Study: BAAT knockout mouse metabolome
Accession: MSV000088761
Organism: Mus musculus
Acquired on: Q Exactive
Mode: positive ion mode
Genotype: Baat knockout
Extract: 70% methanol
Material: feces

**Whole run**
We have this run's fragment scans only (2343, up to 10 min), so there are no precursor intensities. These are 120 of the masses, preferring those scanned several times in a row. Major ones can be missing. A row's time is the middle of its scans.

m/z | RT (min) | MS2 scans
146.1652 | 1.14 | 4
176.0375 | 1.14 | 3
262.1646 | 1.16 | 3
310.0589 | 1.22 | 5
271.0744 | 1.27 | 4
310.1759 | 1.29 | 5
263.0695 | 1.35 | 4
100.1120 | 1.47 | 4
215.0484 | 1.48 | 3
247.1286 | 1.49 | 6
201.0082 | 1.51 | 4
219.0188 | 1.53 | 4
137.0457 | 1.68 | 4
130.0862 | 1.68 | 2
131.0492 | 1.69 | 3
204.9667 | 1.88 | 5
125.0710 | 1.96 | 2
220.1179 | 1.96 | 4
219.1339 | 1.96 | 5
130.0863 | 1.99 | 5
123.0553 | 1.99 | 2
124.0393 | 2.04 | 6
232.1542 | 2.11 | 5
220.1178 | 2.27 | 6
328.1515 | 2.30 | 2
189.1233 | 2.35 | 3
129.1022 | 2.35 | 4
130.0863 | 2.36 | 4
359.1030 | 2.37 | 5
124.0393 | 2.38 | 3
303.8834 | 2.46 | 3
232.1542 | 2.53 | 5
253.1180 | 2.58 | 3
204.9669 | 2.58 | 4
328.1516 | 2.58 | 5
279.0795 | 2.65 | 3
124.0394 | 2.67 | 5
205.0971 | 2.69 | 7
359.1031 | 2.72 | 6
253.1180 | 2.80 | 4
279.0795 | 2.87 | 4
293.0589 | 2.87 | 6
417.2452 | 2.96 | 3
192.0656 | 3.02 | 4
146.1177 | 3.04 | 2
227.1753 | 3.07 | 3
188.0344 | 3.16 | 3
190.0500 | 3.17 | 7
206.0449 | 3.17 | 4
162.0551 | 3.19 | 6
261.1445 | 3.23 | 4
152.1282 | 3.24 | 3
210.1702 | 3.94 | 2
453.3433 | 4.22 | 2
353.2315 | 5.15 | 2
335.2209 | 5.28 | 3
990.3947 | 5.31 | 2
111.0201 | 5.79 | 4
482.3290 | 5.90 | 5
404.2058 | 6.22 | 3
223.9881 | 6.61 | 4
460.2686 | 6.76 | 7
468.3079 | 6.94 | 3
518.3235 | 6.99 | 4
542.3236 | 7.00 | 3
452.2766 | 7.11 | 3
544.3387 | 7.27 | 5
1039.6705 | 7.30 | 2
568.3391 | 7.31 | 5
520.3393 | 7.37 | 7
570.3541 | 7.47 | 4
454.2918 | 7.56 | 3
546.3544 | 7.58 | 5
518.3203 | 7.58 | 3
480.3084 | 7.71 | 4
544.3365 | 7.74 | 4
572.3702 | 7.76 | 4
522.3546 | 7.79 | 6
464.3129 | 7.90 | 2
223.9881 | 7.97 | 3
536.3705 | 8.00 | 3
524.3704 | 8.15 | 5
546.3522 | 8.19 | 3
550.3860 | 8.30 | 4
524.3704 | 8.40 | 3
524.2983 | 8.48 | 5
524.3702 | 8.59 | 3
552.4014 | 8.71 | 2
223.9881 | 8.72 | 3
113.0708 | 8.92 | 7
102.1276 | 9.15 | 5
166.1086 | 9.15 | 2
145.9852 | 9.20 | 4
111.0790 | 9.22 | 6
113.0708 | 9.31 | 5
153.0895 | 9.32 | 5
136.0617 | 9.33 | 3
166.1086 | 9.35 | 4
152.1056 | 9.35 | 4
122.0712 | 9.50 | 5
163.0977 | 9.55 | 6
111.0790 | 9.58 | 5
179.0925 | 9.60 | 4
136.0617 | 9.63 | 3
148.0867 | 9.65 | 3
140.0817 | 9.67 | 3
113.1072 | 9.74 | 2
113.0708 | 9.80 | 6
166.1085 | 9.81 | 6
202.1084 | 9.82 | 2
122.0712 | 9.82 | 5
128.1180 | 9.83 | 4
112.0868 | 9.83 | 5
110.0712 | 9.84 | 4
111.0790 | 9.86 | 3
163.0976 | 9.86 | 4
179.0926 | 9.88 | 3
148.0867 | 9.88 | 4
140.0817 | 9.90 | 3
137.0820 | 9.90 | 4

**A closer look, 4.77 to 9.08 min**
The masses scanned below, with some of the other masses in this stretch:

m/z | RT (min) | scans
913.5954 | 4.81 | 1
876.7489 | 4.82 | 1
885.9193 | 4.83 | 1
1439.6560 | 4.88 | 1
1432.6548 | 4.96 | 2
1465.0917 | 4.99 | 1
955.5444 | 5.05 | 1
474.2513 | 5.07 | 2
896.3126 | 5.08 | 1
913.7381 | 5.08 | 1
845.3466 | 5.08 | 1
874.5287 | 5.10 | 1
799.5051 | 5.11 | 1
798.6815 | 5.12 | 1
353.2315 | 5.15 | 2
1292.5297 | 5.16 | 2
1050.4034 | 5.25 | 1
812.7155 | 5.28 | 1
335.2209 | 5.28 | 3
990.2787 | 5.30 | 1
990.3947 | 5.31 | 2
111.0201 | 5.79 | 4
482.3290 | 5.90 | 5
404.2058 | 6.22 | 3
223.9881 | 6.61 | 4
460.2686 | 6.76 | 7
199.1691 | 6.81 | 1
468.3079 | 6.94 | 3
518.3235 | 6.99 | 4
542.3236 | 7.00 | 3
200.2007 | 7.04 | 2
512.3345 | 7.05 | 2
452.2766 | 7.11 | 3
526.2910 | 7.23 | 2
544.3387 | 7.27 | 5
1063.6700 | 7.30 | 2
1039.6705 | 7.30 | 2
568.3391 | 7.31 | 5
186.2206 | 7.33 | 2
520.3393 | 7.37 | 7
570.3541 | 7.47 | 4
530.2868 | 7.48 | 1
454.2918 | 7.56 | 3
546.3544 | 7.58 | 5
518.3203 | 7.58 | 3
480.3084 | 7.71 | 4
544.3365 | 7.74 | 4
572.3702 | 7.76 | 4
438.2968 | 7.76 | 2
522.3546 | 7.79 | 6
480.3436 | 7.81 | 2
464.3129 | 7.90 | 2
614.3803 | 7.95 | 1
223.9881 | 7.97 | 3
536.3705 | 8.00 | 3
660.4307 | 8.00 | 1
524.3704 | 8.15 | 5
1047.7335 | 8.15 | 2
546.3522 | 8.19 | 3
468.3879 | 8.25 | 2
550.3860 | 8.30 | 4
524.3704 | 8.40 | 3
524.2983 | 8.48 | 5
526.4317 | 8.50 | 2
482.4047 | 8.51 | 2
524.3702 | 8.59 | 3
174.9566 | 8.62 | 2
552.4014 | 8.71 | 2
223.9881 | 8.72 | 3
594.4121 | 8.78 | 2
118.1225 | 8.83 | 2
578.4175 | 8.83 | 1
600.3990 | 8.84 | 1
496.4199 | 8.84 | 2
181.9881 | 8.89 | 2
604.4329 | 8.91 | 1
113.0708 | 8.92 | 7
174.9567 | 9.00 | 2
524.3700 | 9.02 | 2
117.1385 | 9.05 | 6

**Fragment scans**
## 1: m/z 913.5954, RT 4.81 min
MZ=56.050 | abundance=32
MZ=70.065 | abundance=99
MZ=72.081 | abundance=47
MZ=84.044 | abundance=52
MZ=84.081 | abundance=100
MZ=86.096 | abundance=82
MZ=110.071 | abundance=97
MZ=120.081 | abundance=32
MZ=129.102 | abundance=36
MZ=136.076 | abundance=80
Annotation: A weak lead: CAR 16:1;O3, C23H43NO7, [2M+Na]+. Another ion of the same compound would help confirm this. Estimated probability 0.69.
Assigned peaks:
136.076 = C8H10NO+
129.102 = C6H13N2O+
120.081 = C8H10N+
86.096 = C5H12N+
84.081 = C5H10N+
84.044 = C4H6NO+
72.081 = C4H10N+
70.065 = C4H8N+
56.050 = C3H6N+

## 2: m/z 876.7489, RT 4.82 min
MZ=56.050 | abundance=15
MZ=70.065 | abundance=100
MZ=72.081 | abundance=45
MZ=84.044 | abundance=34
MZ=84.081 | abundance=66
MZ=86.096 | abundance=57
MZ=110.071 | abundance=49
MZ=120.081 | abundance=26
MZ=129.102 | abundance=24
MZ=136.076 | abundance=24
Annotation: By mass alone: 136.076 C8H10NO+, 129.102 C6H13N2O+, 120.081 C8H10N+, 110.071 C5H8N3+, 86.096 C5H12N+, 84.081 C5H10N+, 84.044 C4H6NO+, 72.081 C4H10N+, 70.065 C4H8N+, 56.050 C3H6N+. Often a marker: 136.076 (tyrosine immonium), 120.081 (phenylalanine immonium), 110.071 (histidine immonium); isomers are possible. Formula: undetermined. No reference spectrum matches.

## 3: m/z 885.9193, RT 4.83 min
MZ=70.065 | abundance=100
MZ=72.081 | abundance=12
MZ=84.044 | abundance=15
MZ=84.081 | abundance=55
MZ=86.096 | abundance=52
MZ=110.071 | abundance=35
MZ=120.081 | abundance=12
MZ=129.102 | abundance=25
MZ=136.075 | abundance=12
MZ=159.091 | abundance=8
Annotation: By mass alone: 159.091 C10H11N2+, 136.075 C8H10NO+, 129.102 C6H13N2O+, 120.081 C8H10N+, 110.071 C5H8N3+, 86.096 C5H12N+, 84.081 C5H10N+, 84.044 C4H6NO+, 72.081 C4H10N+, 70.065 C4H8N+. Often a marker: 110.071 (histidine immonium), 86.096 (leucine or isoleucine immonium), 84.081 (lysine or pipecolate immonium); isomers are possible. Formula: undetermined. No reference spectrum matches.

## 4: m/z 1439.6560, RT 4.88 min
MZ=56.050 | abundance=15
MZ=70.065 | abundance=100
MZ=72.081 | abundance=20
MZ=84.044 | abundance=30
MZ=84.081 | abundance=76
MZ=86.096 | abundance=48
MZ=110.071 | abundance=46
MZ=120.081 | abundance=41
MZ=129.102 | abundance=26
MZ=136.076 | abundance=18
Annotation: By mass alone: 136.076 C8H10NO+, 129.102 C6H13N2O+, 120.081 C8H10N+, 110.071 C5H8N3+, 86.096 C5H12N+, 84.081 C5H10N+, 84.044 C4H6NO+, 72.081 C4H10N+, 70.065 C4H8N+, 56.050 C3H6N+. Often a marker: 136.076 (tyrosine immonium), 120.081 (phenylalanine immonium), 110.071 (histidine immonium); isomers are possible. Formula: undetermined. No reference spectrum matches.

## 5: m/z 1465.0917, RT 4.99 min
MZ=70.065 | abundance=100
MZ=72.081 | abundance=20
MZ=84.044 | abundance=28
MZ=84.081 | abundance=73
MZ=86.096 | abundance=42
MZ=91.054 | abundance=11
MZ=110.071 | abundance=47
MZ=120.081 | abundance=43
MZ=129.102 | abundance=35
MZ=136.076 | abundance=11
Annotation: By mass alone: 136.076 C8H10NO+, 129.102 C6H13N2O+, 120.081 C8H10N+, 110.071 C5H8N3+, 91.054 C7H7+, 86.096 C5H12N+, 84.081 C5H10N+, 84.044 C4H6NO+, 72.081 C4H10N+, 70.065 C4H8N+. Often a marker: 120.081 (phenylalanine immonium), 110.071 (histidine immonium), 86.096 (leucine or isoleucine immonium); isomers are possible. Formula: undetermined. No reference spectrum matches.

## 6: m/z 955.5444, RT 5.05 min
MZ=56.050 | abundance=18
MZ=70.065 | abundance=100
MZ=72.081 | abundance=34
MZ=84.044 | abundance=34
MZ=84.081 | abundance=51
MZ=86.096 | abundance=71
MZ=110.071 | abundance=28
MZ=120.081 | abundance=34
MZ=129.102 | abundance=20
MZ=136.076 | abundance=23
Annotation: By mass alone: 136.076 C8H10NO+, 129.102 C6H13N2O+, 120.081 C8H10N+, 110.071 C5H8N3+, 86.096 C5H12N+, 84.081 C5H10N+, 84.044 C4H6NO+, 72.081 C4H10N+, 70.065 C4H8N+, 56.050 C3H6N+. Often a marker: 136.076 (tyrosine immonium), 120.081 (phenylalanine immonium), 110.071 (histidine immonium); isomers are possible. Formula: undetermined. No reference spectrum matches.

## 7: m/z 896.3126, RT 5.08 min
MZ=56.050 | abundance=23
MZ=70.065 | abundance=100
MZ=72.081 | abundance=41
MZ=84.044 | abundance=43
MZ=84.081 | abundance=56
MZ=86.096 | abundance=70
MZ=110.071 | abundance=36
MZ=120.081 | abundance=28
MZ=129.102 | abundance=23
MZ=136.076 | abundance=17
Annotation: By mass alone: 136.076 C8H10NO+, 129.102 C6H13N2O+, 120.081 C8H10N+, 110.071 C5H8N3+, 86.096 C5H12N+, 84.081 C5H10N+, 84.044 C4H6NO+, 72.081 C4H10N+, 70.065 C4H8N+, 56.050 C3H6N+. Often a marker: 136.076 (tyrosine immonium), 120.081 (phenylalanine immonium), 110.071 (histidine immonium); isomers are possible. Formula: undetermined. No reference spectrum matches.

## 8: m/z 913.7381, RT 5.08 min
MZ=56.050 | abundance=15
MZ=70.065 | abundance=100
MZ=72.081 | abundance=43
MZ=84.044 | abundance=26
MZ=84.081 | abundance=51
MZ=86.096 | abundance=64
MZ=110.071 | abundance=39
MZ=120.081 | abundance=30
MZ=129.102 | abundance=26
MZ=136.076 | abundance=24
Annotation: By mass alone: 136.076 C8H10NO+, 129.102 C6H13N2O+, 120.081 C8H10N+, 110.071 C5H8N3+, 86.096 C5H12N+, 84.081 C5H10N+, 84.044 C4H6NO+, 72.081 C4H10N+, 70.065 C4H8N+, 56.050 C3H6N+. Often a marker: 136.076 (tyrosine immonium), 120.081 (phenylalanine immonium), 110.071 (histidine immonium); isomers are possible. Formula: undetermined. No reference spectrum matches.

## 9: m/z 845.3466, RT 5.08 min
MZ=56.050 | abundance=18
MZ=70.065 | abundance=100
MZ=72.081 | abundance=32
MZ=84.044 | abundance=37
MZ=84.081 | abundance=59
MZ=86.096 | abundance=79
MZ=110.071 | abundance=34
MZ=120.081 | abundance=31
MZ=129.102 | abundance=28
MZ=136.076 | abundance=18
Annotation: By mass alone: 136.076 C8H10NO+, 129.102 C6H13N2O+, 120.081 C8H10N+, 110.071 C5H8N3+, 86.096 C5H12N+, 84.081 C5H10N+, 84.044 C4H6NO+, 72.081 C4H10N+, 70.065 C4H8N+, 56.050 C3H6N+. Often a marker: 136.076 (tyrosine immonium), 120.081 (phenylalanine immonium), 110.071 (histidine immonium); isomers are possible. Formula: undetermined. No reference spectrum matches.

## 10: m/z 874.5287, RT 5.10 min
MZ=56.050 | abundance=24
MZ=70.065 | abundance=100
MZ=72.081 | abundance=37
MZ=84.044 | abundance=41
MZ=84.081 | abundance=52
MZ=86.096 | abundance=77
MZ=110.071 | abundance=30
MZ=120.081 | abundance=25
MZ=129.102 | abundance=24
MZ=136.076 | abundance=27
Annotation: By mass alone: 136.076 C8H10NO+, 129.102 C6H13N2O+, 120.081 C8H10N+, 110.071 C5H8N3+, 86.096 C5H12N+, 84.081 C5H10N+, 84.044 C4H6NO+, 72.081 C4H10N+, 70.065 C4H8N+, 56.050 C3H6N+. Often a marker: 136.076 (tyrosine immonium), 120.081 (phenylalanine immonium), 110.071 (histidine immonium); isomers are possible. Formula: undetermined. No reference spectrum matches.

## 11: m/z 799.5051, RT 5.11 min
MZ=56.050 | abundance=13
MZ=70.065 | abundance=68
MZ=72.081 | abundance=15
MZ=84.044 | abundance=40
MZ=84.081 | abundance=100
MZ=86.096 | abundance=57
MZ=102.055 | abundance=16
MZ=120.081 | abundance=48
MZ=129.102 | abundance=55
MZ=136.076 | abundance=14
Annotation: By mass alone: 136.076 C8H10NO+, 129.102 C6H13N2O+, 120.081 C8H10N+, 102.055 C4H8NO2+, 86.096 C5H12N+, 84.081 C5H10N+, 84.044 C4H6NO+, 72.081 C4H10N+, 70.065 C4H8N+, 56.050 C3H6N+. Often a marker: 120.081 (phenylalanine immonium), 86.096 (leucine or isoleucine immonium), 84.081 (lysine or pipecolate immonium); isomers are possible. Formula: undetermined. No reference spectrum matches.

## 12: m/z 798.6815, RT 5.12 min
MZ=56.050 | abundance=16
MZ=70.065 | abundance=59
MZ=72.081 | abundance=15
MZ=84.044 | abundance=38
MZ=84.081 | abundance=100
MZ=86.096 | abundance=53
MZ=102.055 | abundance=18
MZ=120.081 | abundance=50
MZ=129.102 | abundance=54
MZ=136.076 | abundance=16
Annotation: By mass alone: 136.076 C8H10NO+, 129.102 C6H13N2O+, 120.081 C8H10N+, 102.055 C4H8NO2+, 86.096 C5H12N+, 84.081 C5H10N+, 84.044 C4H6NO+, 72.081 C4H10N+, 70.065 C4H8N+, 56.050 C3H6N+. Often a marker: 136.076 (tyrosine immonium), 120.081 (phenylalanine immonium), 86.096 (leucine or isoleucine immonium); isomers are possible. Formula: undetermined. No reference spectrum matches.

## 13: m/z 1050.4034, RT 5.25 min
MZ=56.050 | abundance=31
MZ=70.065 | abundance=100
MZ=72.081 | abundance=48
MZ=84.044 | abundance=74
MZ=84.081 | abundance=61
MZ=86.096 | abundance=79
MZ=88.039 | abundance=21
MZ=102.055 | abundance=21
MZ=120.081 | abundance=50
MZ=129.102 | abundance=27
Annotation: By mass alone: 129.102 C6H13N2O+, 120.081 C8H10N+, 102.055 C4H8NO2+, 88.039 C3H6NO2+, 86.096 C5H12N+, 84.081 C5H10N+, 84.044 C4H6NO+, 72.081 C4H10N+, 70.065 C4H8N+, 56.050 C3H6N+. Often a marker: 120.081 (phenylalanine immonium), 86.096 (leucine or isoleucine immonium), 84.081 (lysine or pipecolate immonium); isomers are possible. Formula: undetermined. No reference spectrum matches.

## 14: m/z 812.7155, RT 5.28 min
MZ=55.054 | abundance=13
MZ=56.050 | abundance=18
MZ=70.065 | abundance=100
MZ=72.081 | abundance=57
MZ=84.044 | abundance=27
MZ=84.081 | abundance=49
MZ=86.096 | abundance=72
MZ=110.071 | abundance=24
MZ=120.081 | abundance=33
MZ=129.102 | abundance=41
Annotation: By mass alone: 129.102 C6H13N2O+, 120.081 C8H10N+, 110.071 C5H8N3+, 86.096 C5H12N+, 84.081 C5H10N+, 84.044 C4H6NO+, 72.081 C4H10N+, 70.065 C4H8N+, 56.050 C3H6N+, 55.054 C4H7+. Often a marker: 120.081 (phenylalanine immonium), 110.071 (histidine immonium), 86.096 (leucine or isoleucine immonium); isomers are possible. Formula: undetermined. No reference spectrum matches.

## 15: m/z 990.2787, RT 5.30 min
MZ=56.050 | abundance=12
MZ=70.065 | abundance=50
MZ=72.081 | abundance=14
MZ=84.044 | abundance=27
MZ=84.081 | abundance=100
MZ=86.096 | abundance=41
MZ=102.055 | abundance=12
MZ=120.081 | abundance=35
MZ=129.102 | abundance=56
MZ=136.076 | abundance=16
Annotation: By mass alone: 136.076 C8H10NO+, 129.102 C6H13N2O+, 120.081 C8H10N+, 102.055 C4H8NO2+, 86.096 C5H12N+, 84.081 C5H10N+, 84.044 C4H6NO+, 72.081 C4H10N+, 70.065 C4H8N+, 56.050 C3H6N+. Often a marker: 136.076 (tyrosine immonium), 120.081 (phenylalanine immonium), 86.096 (leucine or isoleucine immonium); isomers are possible. Formula: undetermined. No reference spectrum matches.

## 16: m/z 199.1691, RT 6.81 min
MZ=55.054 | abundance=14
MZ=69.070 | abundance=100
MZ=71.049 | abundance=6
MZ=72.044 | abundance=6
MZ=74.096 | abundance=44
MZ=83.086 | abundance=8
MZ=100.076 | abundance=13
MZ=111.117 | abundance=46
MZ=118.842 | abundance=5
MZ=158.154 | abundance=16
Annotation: Likely formula C12H22O2 ([M+H]+, ion C12H23O2+). Estimated probability 0.97.
Assigned peaks:
111.117 = C8H15+ loss of C4H8O2
83.086 = C6H11+ loss of C6H12O2
71.049 = C4H7O+ loss of C8H16O
69.070 = C5H9+ loss of C7H14O2
55.054 = C4H7+ loss of C8H16O2

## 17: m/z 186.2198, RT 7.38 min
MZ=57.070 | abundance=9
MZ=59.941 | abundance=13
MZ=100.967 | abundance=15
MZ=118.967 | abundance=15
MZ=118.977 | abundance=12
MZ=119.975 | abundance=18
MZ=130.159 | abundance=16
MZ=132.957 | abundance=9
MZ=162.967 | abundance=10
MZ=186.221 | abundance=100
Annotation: Composition C12H28N+; not identified further.

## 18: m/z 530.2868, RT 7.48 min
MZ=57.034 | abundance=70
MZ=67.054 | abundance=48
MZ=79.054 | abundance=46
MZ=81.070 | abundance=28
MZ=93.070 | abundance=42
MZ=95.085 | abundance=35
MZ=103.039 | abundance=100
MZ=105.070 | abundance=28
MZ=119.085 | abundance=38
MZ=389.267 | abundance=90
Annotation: Composition C26H45NO8P+; not identified further. Estimated probability 0.92. Likely class: Glycerophospholipids.
Assigned peaks:
389.267 = C24H37O4+ loss of C2H8NO4P
119.085 = C9H11+
105.070 = C8H9+
103.039 = C4H7O3+
95.085 = C7H11+
93.070 = C7H9+
81.070 = C6H9+
79.054 = C6H7+
67.054 = C5H7+
57.034 = C3H5O+

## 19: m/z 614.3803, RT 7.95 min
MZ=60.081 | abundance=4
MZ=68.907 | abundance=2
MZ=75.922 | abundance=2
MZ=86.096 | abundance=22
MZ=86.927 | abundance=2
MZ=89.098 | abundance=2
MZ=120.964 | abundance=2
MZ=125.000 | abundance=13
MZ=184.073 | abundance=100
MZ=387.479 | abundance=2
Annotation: [M+H]+ of PC 24:4, C32H56NO8P (rule-based lipid annotation).
Assigned peaks:
184.073 = C5H15NO4P+
125.000 = C2H6O4P+
86.096 = C5H12N+

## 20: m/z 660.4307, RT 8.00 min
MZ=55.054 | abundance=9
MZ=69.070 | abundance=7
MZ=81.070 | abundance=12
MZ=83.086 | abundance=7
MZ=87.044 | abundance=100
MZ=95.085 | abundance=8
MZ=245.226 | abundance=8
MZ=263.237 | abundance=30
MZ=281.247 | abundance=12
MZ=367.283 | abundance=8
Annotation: Formula candidates: C34H62NO11+, score 0.77. Top candidate: [M+NH4]+ of C34H58O11. Assuming C34H62NO11+: assigned ions: 367.283 C22H39O4+, 281.247 C18H33O2+, 263.237 C18H31O+, 245.226 C18H29+, 95.085 C7H11+, 87.044 C4H7O2+, 83.086 C6H11+, 81.070 C6H9+, 69.070 C5H9+, 55.054 C4H7+. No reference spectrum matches.

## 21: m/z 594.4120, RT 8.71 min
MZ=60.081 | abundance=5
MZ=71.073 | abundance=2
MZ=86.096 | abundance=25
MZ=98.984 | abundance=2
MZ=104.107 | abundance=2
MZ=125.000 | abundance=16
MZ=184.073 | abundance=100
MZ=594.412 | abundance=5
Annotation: Likely formula C30H60NO8P ([M+H]+, ion C30H61NO8P+). Estimated probability 0.93. Likely class: Glycerophospholipids.
Assigned peaks:
594.412 = precursor
184.073 = C5H15NO4P+
125.000 = C2H6O4P+
86.096 = C5H12N+
60.081 = C3H10N+

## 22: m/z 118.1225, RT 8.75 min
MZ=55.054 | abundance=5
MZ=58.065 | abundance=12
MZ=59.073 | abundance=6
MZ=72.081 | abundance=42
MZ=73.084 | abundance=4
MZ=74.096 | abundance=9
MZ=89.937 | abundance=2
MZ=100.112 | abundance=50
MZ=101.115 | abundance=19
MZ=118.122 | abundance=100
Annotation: Likely formula C6H15NO ([M+H]+, ion C6H16NO+). Estimated probability 0.99.
Assigned peaks:
118.122 = precursor
100.112 = C6H14N+ loss of H2O
74.096 = C4H12N+ loss of C2H4O
72.081 = C4H10N+ loss of C2H6O
58.065 = C3H8N+ loss of C3H8O
55.054 = C4H7+
Possible structures for C6H15NO [M+H]+ (probability):
N,N-Diethylethanolamine, CCN(CC)CCO, p=38%
3-(ethylamino)butan-2-ol, CCNC(C)C(C)O, p=7%
none of these, p=55%

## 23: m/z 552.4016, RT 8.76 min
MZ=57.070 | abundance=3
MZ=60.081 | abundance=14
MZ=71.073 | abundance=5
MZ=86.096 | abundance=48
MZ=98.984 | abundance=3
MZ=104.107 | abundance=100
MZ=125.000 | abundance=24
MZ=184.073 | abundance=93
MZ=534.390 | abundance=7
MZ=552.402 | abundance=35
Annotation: [M+H]+ of LPC 20:0, C28H58NO7P (rule-based lipid annotation).
Assigned peaks:
552.402 = precursor
534.390 = C28H57NO6P+ loss of H2O
184.073 = C5H15NO4P+
125.000 = C2H6O4P+
104.107 = C5H14NO+
86.096 = C5H12N+
60.081 = C3H10N+

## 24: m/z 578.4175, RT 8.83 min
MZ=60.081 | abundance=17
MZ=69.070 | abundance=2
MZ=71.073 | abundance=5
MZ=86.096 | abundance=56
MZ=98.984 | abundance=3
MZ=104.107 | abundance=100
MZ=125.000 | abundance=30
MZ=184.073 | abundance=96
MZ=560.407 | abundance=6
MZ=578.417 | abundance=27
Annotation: Fragments are those of a lysophosphatidylcholine. Mass fits LPC 22:1, C30H60NO7P, as [M+H]+. Double-bond position and branching are not determined.
Assigned peaks:
578.417 = precursor
560.407 = C30H59NO6P+ loss of H2O
184.073 = C5H15NO4P+
125.000 = C2H6O4P+
104.107 = C5H14NO+
86.096 = C5H12N+
60.081 = C3H10N+

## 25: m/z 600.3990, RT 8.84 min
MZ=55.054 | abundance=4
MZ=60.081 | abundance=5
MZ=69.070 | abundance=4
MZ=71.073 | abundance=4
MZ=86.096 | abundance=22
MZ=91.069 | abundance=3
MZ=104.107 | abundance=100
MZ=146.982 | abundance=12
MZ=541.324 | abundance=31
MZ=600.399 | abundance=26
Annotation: Comes out with scan 24, and the two masses fit one molecule, C30H60NO7P, as [M+H]+ there and [M+Na]+ here. [M+Na]+ of LPC 22:1, C30H60NO7P. Estimated probability 0.94.
Assigned peaks:
600.399 = precursor
541.324 = C27H51NaO7P+ loss of C3H9N
146.982 = C2H5NaO4P+
104.107 = C5H14NO+
86.096 = C5H12N+
60.081 = C3H10N+
55.054 = C4H7+

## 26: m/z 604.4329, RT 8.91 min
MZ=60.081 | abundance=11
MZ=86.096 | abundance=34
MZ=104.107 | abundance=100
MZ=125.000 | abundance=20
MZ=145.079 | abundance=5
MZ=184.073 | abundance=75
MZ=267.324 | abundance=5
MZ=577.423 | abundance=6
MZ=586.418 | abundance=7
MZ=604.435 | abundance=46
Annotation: LPC 24:2, C32H62NO7P, [M+H]+; lysophosphatidylcholine by its class-specific fragments. Double-bond position and branching are not determined.
Assigned peaks:
604.435 = precursor
577.423 = C31H62O7P+ loss of HCN
184.073 = C5H15NO4P+
125.000 = C2H6O4P+
104.107 = C5H14NO+
86.096 = C5H12N+
60.081 = C3H10N+

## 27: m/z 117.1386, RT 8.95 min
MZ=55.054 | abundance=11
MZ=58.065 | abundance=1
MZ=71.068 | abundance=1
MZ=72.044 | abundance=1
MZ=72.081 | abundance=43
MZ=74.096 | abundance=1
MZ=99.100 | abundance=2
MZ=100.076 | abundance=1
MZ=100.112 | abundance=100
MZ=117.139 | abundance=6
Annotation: Likely formula C6H16N2 ([M+H]+, ion C6H17N2+). Estimated probability 0.99. Likely class: Organonitrogen compounds.
Assigned peaks:
117.139 = precursor
100.112 = C6H14N+ loss of NH3
72.081 = C4H10N+ loss of C2H7N
55.054 = C4H7+

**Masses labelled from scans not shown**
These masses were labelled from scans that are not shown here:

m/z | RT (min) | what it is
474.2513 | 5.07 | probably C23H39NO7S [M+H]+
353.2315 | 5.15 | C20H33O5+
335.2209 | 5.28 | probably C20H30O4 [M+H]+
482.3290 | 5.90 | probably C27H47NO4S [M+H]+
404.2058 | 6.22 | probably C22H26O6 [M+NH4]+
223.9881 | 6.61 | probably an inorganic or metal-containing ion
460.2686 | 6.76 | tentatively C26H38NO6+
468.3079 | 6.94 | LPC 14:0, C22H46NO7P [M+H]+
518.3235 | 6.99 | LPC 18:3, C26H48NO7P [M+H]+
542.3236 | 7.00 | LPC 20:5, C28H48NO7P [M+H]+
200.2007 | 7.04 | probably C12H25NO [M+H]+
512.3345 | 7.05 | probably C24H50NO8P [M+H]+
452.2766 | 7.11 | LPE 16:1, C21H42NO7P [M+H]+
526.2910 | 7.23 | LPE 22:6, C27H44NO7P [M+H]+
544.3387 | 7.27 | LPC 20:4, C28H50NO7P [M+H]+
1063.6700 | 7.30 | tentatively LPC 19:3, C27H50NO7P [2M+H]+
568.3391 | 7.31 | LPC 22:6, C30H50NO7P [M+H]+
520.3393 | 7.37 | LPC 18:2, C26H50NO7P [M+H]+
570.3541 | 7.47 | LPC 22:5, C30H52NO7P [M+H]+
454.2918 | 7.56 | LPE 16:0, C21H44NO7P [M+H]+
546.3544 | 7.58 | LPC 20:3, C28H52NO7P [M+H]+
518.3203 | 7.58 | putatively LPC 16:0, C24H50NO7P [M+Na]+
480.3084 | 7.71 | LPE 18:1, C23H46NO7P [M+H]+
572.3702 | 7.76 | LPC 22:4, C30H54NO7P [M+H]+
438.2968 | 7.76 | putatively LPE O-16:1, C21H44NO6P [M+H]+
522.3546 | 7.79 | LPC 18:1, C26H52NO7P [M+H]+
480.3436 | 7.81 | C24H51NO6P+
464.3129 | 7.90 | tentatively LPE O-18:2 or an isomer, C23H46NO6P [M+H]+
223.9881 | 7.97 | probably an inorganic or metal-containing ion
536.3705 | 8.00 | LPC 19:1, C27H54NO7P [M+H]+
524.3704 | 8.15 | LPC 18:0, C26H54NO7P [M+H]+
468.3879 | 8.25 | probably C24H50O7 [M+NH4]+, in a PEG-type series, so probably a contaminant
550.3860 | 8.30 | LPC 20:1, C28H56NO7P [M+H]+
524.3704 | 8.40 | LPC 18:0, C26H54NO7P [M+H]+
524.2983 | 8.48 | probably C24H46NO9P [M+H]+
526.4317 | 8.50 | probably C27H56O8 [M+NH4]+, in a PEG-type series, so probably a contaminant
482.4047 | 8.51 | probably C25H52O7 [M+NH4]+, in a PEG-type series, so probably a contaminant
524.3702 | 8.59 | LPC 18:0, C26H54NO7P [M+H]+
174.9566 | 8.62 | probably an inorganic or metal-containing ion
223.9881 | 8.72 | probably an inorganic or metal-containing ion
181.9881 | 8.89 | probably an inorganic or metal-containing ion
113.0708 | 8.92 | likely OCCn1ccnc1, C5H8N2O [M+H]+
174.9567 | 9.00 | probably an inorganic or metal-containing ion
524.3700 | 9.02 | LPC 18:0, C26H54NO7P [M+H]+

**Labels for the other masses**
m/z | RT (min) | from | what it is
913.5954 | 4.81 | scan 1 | tentatively CAR 16:1;O3, C23H43NO7 [2M+Na]+
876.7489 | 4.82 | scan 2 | unknown
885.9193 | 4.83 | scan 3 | unknown
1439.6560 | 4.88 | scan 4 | unknown
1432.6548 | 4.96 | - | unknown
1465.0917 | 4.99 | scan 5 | unknown
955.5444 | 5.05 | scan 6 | unknown
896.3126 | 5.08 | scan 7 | unknown
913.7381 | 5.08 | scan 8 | unknown
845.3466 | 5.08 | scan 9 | unknown
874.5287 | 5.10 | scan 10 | unknown
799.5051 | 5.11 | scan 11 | unknown
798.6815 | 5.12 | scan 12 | unknown
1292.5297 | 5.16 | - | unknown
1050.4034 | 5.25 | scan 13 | unknown
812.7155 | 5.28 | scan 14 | unknown
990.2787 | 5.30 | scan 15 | unknown
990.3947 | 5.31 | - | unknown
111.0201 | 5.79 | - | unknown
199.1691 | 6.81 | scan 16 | probably C12H22O2 [M+H]+
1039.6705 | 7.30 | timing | probably [2M+H]+ of the molecule that gives 520.3393 (LPC 18:2)
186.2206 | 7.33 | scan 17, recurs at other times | probably C12H28N+ (perhaps background, or a peak's tail)
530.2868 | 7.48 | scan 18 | C26H45NO8P+
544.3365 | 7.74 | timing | probably [M+Na]+ of the molecule that gives 522.3546 (LPC 18:1)
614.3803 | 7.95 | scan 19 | PC 24:4, C32H56NO8P [M+H]+
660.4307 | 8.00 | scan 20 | unknown
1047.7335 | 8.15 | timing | probably [2M+H]+ of the molecule that gives 524.3704 (LPC 18:0)
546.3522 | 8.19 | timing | probably [M+Na]+ of the molecule that gives 524.3704 (LPC 18:0)
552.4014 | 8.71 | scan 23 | LPC 20:0, C28H58NO7P [M+H]+
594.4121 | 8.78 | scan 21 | probably C30H60NO8P [M+H]+
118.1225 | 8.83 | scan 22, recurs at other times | probably C6H15NO [M+H]+ (perhaps background, or a peak's tail)
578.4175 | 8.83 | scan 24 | LPC 22:1, C30H60NO7P [M+H]+
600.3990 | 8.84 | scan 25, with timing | probably [M+Na]+ of the molecule that gives 578.4175 (LPC 22:1)
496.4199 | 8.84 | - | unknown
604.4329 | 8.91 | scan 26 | LPC 24:2, C32H62NO7P [M+H]+
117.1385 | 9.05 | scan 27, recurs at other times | probably C6H16N2 [M+H]+ (perhaps background, or a peak's tail)

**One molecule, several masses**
- At 7.37 min, 2 masses probably come from one molecule, LPC 18:2 (C26H50NO7P): 520.3393 [M+H]+ and 1039.6705 [2M+H]+.
- At 7.79 min, 2 masses probably come from one molecule, LPC 18:1 (C26H52NO7P): 522.3546 [M+H]+ and 544.3365 [M+Na]+.
- At 8.15 min, 3 masses probably come from one molecule, LPC 18:0 (C26H54NO7P): 524.3704 [M+H]+, 546.3522 [M+Na]+ and 1047.7335 [2M+H]+.
- At 8.83 min, 2 masses probably come from one molecule, LPC 22:1 (C30H60NO7P): 578.4175 [M+H]+ and 600.3990 [M+Na]+.